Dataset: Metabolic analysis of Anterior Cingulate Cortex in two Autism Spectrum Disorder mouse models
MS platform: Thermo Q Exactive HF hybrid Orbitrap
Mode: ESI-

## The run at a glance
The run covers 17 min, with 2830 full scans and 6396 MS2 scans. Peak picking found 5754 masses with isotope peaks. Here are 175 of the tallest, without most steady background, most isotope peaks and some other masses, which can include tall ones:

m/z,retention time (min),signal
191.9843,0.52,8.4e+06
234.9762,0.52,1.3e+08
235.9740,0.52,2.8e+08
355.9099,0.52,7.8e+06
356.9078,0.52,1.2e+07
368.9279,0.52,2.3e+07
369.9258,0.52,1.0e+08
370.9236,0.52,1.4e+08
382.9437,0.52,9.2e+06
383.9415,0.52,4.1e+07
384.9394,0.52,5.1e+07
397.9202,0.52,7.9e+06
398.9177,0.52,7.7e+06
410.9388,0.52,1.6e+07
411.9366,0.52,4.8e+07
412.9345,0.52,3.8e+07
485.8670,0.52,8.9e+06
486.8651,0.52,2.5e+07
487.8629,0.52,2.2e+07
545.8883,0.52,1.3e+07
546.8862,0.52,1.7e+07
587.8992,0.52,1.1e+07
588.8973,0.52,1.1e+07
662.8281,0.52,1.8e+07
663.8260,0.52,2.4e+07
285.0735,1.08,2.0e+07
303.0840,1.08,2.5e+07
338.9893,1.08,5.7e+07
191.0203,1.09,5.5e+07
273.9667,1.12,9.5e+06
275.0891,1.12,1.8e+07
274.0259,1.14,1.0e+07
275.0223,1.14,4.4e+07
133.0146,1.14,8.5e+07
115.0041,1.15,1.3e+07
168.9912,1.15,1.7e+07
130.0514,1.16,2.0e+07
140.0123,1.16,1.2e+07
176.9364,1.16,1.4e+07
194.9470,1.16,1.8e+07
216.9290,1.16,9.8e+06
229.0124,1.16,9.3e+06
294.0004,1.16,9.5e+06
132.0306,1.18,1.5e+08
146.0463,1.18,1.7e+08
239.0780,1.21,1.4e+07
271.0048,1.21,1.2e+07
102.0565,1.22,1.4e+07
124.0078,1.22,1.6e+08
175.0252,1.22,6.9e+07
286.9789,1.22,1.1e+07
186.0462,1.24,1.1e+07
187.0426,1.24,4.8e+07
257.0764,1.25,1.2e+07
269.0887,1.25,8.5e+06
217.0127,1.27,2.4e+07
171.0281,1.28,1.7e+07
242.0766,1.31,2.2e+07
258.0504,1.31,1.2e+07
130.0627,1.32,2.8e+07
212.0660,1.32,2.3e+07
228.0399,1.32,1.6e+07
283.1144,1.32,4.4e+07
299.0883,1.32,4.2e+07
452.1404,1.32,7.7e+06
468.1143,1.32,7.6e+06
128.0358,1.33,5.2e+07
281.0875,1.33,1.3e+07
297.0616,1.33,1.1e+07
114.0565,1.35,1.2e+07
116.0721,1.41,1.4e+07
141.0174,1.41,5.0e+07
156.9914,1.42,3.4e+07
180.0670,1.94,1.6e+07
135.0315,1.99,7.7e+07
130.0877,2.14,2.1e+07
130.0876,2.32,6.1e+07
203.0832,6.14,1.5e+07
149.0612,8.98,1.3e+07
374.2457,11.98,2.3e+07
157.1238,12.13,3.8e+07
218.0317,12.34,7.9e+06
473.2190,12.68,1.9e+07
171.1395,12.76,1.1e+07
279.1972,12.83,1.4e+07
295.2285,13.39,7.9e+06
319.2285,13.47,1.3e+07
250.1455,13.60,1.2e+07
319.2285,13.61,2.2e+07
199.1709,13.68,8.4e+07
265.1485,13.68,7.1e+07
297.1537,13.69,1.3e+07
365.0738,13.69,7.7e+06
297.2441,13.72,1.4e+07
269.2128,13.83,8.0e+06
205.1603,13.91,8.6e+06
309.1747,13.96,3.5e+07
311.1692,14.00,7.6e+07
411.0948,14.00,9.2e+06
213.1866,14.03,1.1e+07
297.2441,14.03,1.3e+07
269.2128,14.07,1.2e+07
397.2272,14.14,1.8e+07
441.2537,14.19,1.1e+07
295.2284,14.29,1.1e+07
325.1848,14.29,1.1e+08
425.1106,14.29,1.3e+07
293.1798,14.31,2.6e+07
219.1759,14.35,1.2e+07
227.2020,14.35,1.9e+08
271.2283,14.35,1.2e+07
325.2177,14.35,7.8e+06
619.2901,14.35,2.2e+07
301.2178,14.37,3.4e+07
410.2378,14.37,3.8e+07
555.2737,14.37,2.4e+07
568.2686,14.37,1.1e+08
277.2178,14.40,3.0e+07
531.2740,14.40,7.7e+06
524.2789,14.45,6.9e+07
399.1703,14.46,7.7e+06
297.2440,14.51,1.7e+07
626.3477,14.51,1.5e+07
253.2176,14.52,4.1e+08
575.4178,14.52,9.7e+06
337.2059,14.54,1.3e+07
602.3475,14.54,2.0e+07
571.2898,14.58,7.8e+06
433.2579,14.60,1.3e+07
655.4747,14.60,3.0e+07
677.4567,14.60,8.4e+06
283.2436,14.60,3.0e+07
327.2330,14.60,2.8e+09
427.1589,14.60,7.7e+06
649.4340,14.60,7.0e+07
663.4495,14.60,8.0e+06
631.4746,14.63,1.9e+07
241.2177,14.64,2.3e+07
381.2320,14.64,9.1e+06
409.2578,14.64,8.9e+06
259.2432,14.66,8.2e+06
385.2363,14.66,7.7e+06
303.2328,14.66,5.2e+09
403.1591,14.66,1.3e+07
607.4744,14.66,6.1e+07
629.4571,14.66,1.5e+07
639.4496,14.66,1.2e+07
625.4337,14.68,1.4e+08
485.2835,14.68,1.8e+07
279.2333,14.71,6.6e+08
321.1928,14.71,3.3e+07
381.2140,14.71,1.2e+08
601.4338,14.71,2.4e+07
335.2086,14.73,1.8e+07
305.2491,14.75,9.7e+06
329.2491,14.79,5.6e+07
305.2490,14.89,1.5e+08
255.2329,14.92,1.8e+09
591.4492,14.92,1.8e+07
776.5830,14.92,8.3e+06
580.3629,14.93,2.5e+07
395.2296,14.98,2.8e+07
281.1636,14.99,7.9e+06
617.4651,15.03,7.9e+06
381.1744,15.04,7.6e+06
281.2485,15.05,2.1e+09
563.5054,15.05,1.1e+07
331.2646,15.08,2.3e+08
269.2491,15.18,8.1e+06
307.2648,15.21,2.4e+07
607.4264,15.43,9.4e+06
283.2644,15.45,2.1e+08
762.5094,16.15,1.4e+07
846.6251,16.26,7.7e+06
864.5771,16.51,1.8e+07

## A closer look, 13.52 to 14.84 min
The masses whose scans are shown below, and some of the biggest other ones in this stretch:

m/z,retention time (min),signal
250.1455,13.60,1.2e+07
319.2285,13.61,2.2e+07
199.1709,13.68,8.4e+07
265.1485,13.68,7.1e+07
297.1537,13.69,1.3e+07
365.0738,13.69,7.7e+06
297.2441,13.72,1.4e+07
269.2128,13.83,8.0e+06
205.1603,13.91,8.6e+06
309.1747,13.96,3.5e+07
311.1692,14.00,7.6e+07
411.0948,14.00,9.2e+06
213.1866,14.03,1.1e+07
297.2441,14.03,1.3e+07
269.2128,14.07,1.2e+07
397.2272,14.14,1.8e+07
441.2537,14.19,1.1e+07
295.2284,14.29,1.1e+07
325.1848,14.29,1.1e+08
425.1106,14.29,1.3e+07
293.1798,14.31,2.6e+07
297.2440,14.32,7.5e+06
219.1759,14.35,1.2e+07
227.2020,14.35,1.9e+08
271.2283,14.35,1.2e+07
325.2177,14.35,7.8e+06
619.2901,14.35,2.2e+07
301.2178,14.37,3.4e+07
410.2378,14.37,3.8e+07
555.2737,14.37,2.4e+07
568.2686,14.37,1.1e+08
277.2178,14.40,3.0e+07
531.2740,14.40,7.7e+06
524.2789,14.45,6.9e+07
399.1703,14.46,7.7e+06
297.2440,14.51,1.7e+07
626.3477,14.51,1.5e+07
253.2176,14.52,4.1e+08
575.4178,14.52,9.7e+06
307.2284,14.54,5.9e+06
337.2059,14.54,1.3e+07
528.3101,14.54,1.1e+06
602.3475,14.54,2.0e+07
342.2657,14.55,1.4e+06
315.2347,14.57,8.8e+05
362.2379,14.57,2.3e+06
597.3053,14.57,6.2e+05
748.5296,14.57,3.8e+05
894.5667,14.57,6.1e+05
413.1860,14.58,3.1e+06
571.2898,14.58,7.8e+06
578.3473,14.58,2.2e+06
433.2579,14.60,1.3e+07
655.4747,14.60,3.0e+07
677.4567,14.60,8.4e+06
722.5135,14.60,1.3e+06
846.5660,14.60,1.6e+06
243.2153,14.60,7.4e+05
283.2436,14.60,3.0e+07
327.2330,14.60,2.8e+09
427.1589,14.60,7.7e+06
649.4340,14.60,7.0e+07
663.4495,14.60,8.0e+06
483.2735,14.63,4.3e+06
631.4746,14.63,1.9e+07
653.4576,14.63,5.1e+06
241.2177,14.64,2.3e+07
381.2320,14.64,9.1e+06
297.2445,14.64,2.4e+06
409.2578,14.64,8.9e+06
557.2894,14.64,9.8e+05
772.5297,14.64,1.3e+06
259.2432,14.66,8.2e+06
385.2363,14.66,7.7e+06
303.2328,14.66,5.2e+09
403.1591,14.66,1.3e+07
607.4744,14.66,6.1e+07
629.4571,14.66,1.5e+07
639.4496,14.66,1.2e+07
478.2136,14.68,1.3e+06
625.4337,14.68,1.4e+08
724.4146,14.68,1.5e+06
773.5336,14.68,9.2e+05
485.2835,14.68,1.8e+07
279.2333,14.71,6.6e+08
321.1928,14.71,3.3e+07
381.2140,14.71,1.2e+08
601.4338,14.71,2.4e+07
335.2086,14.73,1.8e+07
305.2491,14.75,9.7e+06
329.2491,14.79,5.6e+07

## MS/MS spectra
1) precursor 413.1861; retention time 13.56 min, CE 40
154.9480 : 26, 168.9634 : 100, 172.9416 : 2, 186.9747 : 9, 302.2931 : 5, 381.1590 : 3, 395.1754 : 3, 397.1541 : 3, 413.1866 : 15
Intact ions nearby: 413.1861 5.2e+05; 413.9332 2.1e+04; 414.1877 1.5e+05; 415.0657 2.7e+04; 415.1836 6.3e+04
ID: Ranked ion formulas (unconfirmed): C17H33O9S- 0.21.

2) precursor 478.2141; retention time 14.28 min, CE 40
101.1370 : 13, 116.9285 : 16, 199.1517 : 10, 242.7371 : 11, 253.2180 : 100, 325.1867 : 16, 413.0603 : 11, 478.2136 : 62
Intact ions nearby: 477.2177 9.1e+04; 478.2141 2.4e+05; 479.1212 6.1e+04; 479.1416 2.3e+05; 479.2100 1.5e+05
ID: Ranked ion formulas (unconfirmed): C21H38NO7P2- 0.18.

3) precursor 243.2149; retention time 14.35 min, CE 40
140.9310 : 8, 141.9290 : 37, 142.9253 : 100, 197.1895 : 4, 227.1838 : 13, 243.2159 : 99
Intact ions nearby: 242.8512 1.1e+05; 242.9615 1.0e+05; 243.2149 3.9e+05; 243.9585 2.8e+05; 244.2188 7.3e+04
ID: Best ion formula, uncertain: C15H29O2-. The selected precursor is its M+2 isotope peak. The spectrum may be mixed.

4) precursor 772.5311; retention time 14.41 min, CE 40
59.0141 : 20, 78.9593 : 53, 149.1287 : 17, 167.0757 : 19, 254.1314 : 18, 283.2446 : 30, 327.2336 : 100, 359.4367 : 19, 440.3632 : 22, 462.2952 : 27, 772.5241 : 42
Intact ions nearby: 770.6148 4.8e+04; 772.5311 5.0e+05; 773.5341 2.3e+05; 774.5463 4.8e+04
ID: Likely formula C45H76NO7P ([M-H]-, ion C45H75NO7P-). Estimated probability 0.94. Likely class: Glycerophospholipids.
Peak formulas, by exact mass:
m/z 59.0141 C2H3O2-
m/z 78.9593 O3P-
m/z 283.2446 C21H31-
m/z 327.2336 C22H31O2-
m/z 772.5241 C45H75NO7P- (precursor)

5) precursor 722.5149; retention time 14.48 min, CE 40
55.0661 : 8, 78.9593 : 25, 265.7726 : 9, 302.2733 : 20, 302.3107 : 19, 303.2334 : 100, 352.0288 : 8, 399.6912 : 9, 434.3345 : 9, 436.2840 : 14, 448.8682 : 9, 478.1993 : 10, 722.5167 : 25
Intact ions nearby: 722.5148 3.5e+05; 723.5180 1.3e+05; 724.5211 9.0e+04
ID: Likely formula C41H74NO7P ([M-H]-, ion C41H73NO7P-). Estimated probability 0.92. Likely class: Glycerophospholipids. A better scan would help confirm this.
Peak formulas, by exact mass:
m/z 78.9593 O3P-
m/z 303.2334 C20H31O2-
m/z 436.2840 C21H43NO6P-
m/z 722.5167 C41H73NO7P- (precursor)

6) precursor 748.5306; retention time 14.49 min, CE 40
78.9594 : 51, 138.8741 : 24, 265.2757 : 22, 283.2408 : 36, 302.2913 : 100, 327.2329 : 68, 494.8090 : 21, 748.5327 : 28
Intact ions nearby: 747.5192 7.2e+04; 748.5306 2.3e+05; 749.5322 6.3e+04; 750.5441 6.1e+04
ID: Ion formula C43H75NO7P-; adduct and structure open. A better scan would help confirm this.

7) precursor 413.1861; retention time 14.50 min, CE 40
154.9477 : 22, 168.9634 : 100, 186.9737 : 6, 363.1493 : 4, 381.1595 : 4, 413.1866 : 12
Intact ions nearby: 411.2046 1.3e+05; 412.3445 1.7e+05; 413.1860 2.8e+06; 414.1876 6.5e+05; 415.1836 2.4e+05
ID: Ranked ion formulas (unconfirmed): C17H33O9S- 0.28.

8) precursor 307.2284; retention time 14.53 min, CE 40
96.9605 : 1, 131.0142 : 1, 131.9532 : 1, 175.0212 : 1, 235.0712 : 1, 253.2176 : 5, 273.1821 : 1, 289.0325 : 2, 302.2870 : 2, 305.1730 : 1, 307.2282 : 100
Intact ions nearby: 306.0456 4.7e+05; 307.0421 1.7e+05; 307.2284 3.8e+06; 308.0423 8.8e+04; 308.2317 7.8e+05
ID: Best ion formula, uncertain: C19H31O3-. Another ion of the same compound would help confirm this.

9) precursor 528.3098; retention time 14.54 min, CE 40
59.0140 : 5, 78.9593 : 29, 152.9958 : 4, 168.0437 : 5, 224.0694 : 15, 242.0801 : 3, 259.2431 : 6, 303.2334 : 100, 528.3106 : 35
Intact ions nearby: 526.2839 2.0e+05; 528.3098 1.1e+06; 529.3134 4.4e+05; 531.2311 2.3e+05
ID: Likely formula C27H48NO7P ([M-H]-, ion C27H47NO7P-). Estimated probability 0.99. Likely class: Glycerophospholipids.
Peak formulas, by exact mass:
m/z 59.0140 C2H3O2-
m/z 78.9593 O3P-
m/z 168.0437 C4H11NO4P-
m/z 224.0694 C7H15NO5P-
m/z 259.2431 C19H31-
m/z 303.2334 C20H31O2-
m/z 528.3106 C27H47NO7P- (precursor)

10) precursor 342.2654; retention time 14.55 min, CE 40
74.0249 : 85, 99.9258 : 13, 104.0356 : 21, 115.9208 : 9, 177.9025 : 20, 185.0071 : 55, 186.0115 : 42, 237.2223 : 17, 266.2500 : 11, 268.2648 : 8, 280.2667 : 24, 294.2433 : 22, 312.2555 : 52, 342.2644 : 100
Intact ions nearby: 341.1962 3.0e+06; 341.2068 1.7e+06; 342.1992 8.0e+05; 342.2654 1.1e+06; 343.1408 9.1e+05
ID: [M-H]- of C19H37NO4; probably Ser-C16:0, CCCCCCCCCCCCCCCC(=O)NC(CO)C(=O)O or a near isomer. Estimated probability 0.73. Likely class: Carboxylic acids and derivatives.
Peak formulas, by exact mass:
m/z 74.0249 C2H4NO2-
m/z 104.0356 C3H6NO3-
m/z 237.2223 C16H29O-
m/z 266.2500 C17H32NO- (loss of C2H4O3)
m/z 268.2648 C17H34NO- (loss of C2H2O3)
m/z 312.2555 C18H34NO3- (loss of CH2O)
m/z 342.2644 C19H36NO4- (precursor)

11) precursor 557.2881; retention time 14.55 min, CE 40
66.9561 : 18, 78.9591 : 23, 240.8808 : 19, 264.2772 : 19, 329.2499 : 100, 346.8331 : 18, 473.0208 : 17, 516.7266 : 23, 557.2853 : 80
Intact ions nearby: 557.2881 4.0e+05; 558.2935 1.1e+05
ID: Ranked ion formulas (unconfirmed): C28H46O9P- 0.13.

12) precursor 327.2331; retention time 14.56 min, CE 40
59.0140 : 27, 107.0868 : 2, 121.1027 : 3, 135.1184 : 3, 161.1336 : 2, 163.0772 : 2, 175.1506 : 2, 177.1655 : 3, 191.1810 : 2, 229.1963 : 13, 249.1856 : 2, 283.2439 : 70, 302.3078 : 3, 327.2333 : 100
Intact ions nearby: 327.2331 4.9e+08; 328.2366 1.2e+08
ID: C22H32O2, seen as [M-H]-: FA 22:6. The chain is known only by its carbons and double bonds. (fatty acid).
Peak formulas, by exact mass:
m/z 59.0140 C2H3O2-
m/z 107.0868 C8H11-
m/z 121.1027 C9H13-
m/z 135.1184 C10H15-
m/z 161.1336 C12H17-
m/z 163.0772 C10H11O2-
m/z 175.1506 C13H19-
m/z 177.1655 C13H21-
m/z 191.1810 C14H23-
m/z 229.1963 C17H25- (loss of C5H6O2)
m/z 283.2439 C21H31- (loss of CO2)
m/z 327.2333 C22H31O2- (precursor)

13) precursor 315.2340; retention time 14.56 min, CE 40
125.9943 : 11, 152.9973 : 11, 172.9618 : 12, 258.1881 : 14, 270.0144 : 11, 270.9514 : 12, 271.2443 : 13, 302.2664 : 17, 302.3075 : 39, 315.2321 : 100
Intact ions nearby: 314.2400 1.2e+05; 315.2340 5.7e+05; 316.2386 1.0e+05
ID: Best ion formula, uncertain: C21H31O2-. Another ion of the same compound would help confirm this. Much of the strong signal is not assigned to this ion.

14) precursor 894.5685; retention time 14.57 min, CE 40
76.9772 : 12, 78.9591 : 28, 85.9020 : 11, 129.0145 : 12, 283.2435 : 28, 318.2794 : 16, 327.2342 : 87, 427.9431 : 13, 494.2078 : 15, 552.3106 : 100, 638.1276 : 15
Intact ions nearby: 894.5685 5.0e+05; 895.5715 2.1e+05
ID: Best ion formula, uncertain: C52H81NO9P-.
Peak formulas, by exact mass:
m/z 78.9591 O3P-
m/z 283.2435 C21H31-
m/z 327.2342 C22H31O2-
m/z 494.2078 C25H35O8P-•
m/z 552.3106 C29H47NO7P-

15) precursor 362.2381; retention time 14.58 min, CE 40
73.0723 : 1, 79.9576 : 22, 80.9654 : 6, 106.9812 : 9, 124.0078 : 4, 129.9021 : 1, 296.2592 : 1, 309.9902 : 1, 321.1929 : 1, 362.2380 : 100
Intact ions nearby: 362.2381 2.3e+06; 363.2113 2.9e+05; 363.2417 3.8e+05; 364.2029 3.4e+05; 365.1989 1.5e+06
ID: [M-H]- of C18H37NO4S; probably Tau-C16:0, CCCCCCCCCCCCCCCC(=O)NCCS(=O)(=O)O or a near isomer. Estimated probability 0.81. Likely class: Fatty Acyls.
Peak formulas, by exact mass:
m/z 80.9654 HO3S-
m/z 106.9812 C2H3O3S-
m/z 124.0078 C2H6NO3S-
m/z 362.2380 C18H36NO4S- (precursor)

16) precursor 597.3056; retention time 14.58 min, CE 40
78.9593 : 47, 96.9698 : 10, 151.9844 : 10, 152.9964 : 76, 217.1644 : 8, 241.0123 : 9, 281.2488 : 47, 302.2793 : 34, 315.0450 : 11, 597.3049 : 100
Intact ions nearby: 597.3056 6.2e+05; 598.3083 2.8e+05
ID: lysophosphatidylinositol; LPI 18:1; C27H51O12P; [M-H]-. The chain is known only by its carbons and double bonds.
Peak formulas, by exact mass:
m/z 78.9593 O3P-
m/z 96.9698 H2O4P-
m/z 152.9964 C3H6O5P-
m/z 241.0123 C6H10O8P-
m/z 281.2488 C18H33O2-
m/z 597.3049 C27H50O12P- (precursor)

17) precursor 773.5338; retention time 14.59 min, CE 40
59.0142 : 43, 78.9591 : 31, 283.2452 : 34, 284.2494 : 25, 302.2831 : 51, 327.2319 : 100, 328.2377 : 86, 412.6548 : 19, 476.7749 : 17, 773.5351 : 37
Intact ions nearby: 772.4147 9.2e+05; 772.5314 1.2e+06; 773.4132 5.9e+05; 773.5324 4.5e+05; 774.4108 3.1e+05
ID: [M-H]- of PE O-40:8, C45H76NO7P. The selected precursor is its M+1 isotope peak. Estimated probability 0.93. The spectrum may be mixed.

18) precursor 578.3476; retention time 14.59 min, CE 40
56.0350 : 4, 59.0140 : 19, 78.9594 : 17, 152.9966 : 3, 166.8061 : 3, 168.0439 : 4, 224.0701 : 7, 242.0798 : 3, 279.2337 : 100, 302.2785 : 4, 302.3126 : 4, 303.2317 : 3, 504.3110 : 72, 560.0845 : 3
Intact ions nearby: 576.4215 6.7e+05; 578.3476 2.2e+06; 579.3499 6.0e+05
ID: Probably LPC 18:2, C26H50NO7P, as [M+CH3COO]-. Estimated probability 0.87.
Peak formulas, by exact mass:
m/z 59.0140 C2H3O2-
m/z 78.9594 O3P-
m/z 224.0701 C7H15NO5P-
m/z 279.2337 C18H31O2-
m/z 504.3110 C25H47NO7P- (loss of C3H6O2)

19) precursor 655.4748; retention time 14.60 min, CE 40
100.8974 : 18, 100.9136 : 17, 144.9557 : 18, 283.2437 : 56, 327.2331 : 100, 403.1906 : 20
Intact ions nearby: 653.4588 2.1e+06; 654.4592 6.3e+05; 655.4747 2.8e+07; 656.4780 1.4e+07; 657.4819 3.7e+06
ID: Appears at about the same time as scan 12, and together they fit one molecule, C22H32O2, as [M-H]- there and [2M-H]- here. The ion is then C44H63O4-.
Peak formulas, by exact mass:
m/z 283.2437 C21H31-
m/z 327.2331 C22H31O2-

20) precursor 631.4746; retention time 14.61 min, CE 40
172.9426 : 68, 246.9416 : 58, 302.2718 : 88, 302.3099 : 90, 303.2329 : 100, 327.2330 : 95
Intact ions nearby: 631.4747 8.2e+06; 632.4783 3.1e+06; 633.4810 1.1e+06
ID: Best ion formula, uncertain: C42H63O4-. Much of the strong signal is not assigned to this ion.

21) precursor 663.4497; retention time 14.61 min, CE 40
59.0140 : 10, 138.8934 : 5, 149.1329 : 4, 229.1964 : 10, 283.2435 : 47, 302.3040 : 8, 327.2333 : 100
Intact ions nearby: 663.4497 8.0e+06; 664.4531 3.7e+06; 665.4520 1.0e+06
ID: Level 4: C38H64O9 | [M-H]-.
Peak formulas, by exact mass:
m/z 59.0140 C2H3O2-
m/z 229.1964 C17H25-
m/z 283.2435 C21H31-
m/z 327.2333 C22H31O2-

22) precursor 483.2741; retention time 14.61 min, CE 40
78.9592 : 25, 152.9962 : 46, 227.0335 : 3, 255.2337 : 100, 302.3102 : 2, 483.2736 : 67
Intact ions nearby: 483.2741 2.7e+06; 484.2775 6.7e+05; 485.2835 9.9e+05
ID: Fragments are those of a lysophosphatidylglycerol. Mass fits LPG 16:0, C22H45O9P, as [M-H]-. Branching and the place of the chain on the backbone are not determined.
Peak formulas, by exact mass:
m/z 78.9592 O3P-
m/z 152.9962 C3H6O5P-
m/z 255.2337 C16H31O2-
m/z 483.2736 C22H44O9P- (precursor)

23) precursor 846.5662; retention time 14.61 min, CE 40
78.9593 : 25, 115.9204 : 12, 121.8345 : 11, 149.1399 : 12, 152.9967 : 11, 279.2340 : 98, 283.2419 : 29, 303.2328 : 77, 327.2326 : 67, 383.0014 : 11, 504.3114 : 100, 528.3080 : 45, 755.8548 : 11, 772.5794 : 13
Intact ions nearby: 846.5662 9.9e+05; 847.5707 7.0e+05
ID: Probably PC 40:7;O, C48H82NO9P, as [M-H]-. A better scan would help confirm this. Estimated probability 0.72.
Peak formulas, by exact mass:
m/z 78.9593 O3P-
m/z 152.9967 C3H6O5P-
m/z 279.2340 C18H31O2-
m/z 327.2326 C15H36O5P-
m/z 504.3114 C25H47NO7P-
m/z 772.5794 C47H81O6P-•

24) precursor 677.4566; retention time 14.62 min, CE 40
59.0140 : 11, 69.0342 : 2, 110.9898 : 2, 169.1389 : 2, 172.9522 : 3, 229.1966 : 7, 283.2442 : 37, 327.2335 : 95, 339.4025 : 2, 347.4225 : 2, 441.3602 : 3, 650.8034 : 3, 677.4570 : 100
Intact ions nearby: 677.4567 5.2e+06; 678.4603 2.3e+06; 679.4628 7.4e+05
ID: Elutes with scan 12, and the two masses fit one molecule, C22H32O2, as [M-H]- there and [2M+Na-2H]- here. That would make the ion C44H62NaO4-.
Peak formulas, by exact mass:
m/z 59.0140 C2H3O2-
m/z 229.1966 C17H25-
m/z 283.2442 C21H31-
m/z 327.2335 C22H31O2-
m/z 677.4570 C44H62NaO4- (precursor)

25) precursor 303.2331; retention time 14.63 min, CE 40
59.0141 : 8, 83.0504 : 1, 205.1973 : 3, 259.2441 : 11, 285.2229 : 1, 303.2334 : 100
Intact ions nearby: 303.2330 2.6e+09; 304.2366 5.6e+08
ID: Lipid FA 20:4 (C20H32O2, [M-H]-), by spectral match. The chain is known only by its carbons and double bonds. (fatty acid).
Peak formulas, by exact mass:
m/z 59.0141 C2H3O2-
m/z 83.0504 C5H7O-
m/z 205.1973 C15H25- (loss of C5H6O2)
m/z 259.2441 C19H31- (loss of CO2)
m/z 285.2229 C20H29O- (loss of H2O)
m/z 303.2334 C20H31O2- (precursor)

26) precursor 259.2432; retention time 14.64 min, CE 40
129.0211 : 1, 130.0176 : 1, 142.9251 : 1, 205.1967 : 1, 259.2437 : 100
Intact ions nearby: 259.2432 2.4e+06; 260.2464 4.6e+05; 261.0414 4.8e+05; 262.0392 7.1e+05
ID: Comes out with scan 25, whose fragments include this mass, so it may be a piece broken off in the ion source. Going by this scan only: Ion formula C19H31-; adduct and structure open. Possibly formed in the source.

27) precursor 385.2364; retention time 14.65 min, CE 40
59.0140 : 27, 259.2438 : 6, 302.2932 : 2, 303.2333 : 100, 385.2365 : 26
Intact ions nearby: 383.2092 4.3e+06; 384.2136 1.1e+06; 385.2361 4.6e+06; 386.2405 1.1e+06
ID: Elutes with scan 25, and together they fit one molecule, C20H32O2, as [M-H]- there and [M-H+CH3COONa]- here. Going by this scan only: Unknown.

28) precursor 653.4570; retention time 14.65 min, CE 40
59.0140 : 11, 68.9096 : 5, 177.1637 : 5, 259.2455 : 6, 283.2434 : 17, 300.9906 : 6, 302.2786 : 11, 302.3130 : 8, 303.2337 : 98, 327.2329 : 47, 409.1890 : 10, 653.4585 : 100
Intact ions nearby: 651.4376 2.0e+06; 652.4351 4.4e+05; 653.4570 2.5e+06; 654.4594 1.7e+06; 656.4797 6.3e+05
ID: Best ion formula, uncertain: C42H62NaO4-. Another ion of the same compound would help confirm this. Estimated probability 0.69.
Peak formulas, by exact mass:
m/z 59.0140 C2H3O2-
m/z 283.2434 C21H31-
m/z 303.2337 C20H31O2-
m/z 327.2329 C22H31O2-
m/z 653.4585 C42H62NaO4- (precursor)

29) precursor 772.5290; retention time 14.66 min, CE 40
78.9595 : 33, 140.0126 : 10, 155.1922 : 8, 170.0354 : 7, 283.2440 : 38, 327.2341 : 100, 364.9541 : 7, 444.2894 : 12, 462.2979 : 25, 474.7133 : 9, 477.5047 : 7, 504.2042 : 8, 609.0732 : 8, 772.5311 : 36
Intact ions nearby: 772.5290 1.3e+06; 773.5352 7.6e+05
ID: Likely formula C45H76NO7P ([M-H]-, ion C45H75NO7P-). Estimated probability 0.96. Likely class: Glycerophospholipids.
Peak formulas, by exact mass:
m/z 78.9595 O3P-
m/z 140.0126 C2H7NO4P-
m/z 283.2440 C21H31-
m/z 327.2341 C22H31O2-
m/z 444.2894 C23H43NO5P-
m/z 477.5047 C33H65O-
m/z 772.5311 C45H75NO7P- (precursor)

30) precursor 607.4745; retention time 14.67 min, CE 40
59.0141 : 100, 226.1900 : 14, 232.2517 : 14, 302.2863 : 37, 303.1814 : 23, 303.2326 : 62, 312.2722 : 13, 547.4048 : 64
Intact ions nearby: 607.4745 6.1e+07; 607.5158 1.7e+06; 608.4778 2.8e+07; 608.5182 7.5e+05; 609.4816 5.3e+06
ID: Appears at about the same time as scan 25, and the two masses fit one molecule, C20H32O2, as [M-H]- there and [2M-H]- here. The ion is then C40H63O4-.

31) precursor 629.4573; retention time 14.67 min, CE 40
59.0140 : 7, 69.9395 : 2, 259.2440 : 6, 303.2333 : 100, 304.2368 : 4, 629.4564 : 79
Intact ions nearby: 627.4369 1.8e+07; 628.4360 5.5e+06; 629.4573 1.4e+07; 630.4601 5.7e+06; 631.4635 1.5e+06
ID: Comes out with scan 25, and together they fit one molecule, C20H32O2, as [M-H]- there and [2M+Na-2H]- here. That would make the ion C40H62NaO4-.
Peak formulas, by exact mass:
m/z 59.0140 C2H3O2-
m/z 259.2440 C19H31-
m/z 303.2333 C20H31O2-
m/z 629.4564 C40H62NaO4- (precursor)

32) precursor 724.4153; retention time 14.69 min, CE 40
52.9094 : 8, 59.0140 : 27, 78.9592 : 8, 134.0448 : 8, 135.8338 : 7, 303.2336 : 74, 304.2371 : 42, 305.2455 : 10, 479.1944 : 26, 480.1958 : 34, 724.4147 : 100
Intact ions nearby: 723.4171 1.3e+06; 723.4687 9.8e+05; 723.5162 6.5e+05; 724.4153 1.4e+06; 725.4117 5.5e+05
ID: Unassigned.

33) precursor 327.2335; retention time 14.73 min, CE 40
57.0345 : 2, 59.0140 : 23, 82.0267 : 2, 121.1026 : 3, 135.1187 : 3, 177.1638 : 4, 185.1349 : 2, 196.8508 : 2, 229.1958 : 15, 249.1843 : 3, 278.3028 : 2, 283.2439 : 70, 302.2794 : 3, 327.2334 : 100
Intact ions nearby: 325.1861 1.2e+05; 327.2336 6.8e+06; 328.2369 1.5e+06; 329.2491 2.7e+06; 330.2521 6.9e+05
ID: [M-H]- of FA 22:6, C22H32O2. Estimated probability 0.93.
Peak formulas, by exact mass:
m/z 59.0140 C2H3O2-
m/z 121.1026 C9H13-
m/z 135.1187 C10H15-
m/z 229.1958 C17H25- (loss of C5H6O2)
m/z 283.2439 C21H31- (loss of CO2)
m/z 327.2334 C22H31O2- (precursor)

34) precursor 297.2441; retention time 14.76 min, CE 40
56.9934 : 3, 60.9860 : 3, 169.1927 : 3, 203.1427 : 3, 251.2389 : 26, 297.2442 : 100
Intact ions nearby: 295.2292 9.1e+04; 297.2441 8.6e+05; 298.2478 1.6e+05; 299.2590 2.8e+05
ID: Ion formula C18H33O3-; adduct and structure open. Estimated probability 1.00. Likely class: Fatty Acyls.
Peak formulas, by exact mass:
m/z 251.2389 C17H31O- (loss of CH2O2)
m/z 297.2442 C18H33O3- (precursor)

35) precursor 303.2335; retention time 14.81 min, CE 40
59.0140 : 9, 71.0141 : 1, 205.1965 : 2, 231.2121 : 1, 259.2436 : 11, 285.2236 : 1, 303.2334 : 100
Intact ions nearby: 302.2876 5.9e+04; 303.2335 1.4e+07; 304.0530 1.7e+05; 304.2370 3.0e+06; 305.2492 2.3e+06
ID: C20H32O2, seen as [M-H]-: FA 20:4. Class: fatty acid.
Peak formulas, by exact mass:
m/z 59.0140 C2H3O2-
m/z 71.0141 C3H3O2-
m/z 205.1965 C15H25- (loss of C5H6O2)
m/z 231.2121 C17H27- (loss of C3H4O2)
m/z 259.2436 C19H31- (loss of CO2)
m/z 285.2236 C20H29O- (loss of H2O)
m/z 303.2334 C20H31O2- (precursor)

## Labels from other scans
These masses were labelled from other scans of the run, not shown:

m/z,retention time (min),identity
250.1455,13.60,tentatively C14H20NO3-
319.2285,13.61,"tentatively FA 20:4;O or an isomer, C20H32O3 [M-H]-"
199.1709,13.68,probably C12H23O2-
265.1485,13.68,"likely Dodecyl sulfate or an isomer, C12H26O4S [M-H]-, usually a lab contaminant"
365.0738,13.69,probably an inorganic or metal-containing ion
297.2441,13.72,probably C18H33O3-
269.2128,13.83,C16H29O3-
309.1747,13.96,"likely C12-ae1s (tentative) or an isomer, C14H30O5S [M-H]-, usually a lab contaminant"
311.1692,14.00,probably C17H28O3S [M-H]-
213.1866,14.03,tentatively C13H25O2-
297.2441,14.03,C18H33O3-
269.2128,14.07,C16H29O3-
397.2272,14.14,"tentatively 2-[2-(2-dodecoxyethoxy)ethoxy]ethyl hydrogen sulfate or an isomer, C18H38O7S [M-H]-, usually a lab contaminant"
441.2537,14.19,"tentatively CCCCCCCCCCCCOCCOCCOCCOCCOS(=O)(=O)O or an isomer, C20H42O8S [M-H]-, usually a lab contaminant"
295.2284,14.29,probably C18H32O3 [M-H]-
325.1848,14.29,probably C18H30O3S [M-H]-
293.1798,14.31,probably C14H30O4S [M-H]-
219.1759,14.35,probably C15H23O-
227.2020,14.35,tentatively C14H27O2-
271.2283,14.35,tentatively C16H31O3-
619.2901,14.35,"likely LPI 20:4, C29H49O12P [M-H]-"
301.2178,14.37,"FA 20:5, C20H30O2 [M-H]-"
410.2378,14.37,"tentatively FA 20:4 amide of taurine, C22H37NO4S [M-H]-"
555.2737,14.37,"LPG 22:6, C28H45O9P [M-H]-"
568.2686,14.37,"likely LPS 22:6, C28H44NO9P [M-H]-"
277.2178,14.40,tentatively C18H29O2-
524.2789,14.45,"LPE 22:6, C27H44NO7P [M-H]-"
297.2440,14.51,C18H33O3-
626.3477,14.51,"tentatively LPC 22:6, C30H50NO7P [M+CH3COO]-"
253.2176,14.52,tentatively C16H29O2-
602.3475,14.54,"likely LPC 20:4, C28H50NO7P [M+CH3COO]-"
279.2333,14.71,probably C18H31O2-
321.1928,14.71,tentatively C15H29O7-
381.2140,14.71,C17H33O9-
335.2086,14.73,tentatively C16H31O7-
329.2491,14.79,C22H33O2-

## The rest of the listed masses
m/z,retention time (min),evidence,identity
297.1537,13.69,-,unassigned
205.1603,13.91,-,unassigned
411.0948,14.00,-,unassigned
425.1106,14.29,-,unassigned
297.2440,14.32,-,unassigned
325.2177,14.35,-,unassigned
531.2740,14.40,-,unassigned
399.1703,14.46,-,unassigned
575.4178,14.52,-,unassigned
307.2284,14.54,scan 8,tentatively C19H31O3-
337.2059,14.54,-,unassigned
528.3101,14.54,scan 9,probably C27H48NO7P [M-H]-
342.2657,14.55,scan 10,"likely Ser-C16:0 or an isomer, C19H37NO4 [M-H]-"
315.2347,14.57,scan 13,tentatively C21H31O2- (the spectrum may be mixed)
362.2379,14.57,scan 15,"likely Tau-C16:0 or an isomer, C18H37NO4S [M-H]-"
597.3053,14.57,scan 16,"LPI 18:1, C27H51O12P [M-H]-"
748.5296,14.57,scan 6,probably C43H75NO7P-
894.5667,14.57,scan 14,tentatively C52H81NO9P-
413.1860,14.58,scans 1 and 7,unassigned
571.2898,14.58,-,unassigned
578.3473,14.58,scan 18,"likely LPC 18:2, C26H50NO7P [M+CH3COO]-"
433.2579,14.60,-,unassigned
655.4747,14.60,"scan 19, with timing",probably [2M-H]- of the molecule that gives 327.2330 (putatively FA 22:6)
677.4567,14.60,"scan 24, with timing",probably [2M+Na-2H]- of the molecule that gives 327.2330 (putatively FA 22:6)
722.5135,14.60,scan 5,probably C41H74NO7P [M-H]-
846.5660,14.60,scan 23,"likely PC 40:7;O, C48H82NO9P [M-H]-"
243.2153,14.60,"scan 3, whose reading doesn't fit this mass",unassigned
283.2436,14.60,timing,probably an in-source fragment of the molecule that gives 327.2330 (putatively FA 22:6)
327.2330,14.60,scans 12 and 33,"putatively FA 22:6, C22H32O2 [M-H]-"
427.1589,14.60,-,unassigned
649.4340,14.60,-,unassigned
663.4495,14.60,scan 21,probably C38H64O9 [M-H]-
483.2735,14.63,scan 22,"LPG 16:0, C22H45O9P [M-H]-"
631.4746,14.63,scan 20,tentatively C42H63O4- (the spectrum may be mixed)
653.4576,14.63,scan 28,tentatively C42H62NaO4-
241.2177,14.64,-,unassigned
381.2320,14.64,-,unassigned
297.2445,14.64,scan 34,C18H33O3-
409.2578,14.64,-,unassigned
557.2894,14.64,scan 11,unassigned
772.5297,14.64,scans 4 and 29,probably C45H76NO7P [M-H]-
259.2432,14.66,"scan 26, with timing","C19H31-, probably an in-source fragment of the molecule that gives 303.2328 (putatively FA 20:4)"
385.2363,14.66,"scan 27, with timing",probably [M-H+CH3COONa]- of the molecule that gives 303.2328 (putatively FA 20:4)
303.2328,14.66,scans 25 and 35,"putatively FA 20:4, C20H32O2 [M-H]-"
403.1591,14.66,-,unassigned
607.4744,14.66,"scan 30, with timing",probably [2M-H]- of the molecule that gives 303.2328 (putatively FA 20:4)
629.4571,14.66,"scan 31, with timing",probably [2M+Na-2H]- of the molecule that gives 303.2328 (putatively FA 20:4)
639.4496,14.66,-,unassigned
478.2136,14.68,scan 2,unassigned
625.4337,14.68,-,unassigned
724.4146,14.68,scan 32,unassigned
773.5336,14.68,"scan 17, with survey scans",probably an isotope peak of 772.5297
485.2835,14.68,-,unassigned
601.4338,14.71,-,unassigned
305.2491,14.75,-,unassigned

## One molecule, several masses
- At 14.60 min, 4 masses probably come from one molecule, putatively FA 22:6 (C22H32O2): 327.2330 [M-H]-, 655.4747 [2M-H]-, 677.4567 [2M+Na-2H]- and 283.2436 fragment.
- At 14.66 min, 5 masses probably come from one molecule, putatively FA 20:4 (C20H32O2): 303.2328 [M-H]-, 385.2363 [M-H+CH3COONa]-, 607.4744 [2M-H]-, 629.4571 [2M+Na-2H]- and 259.2432 fragment.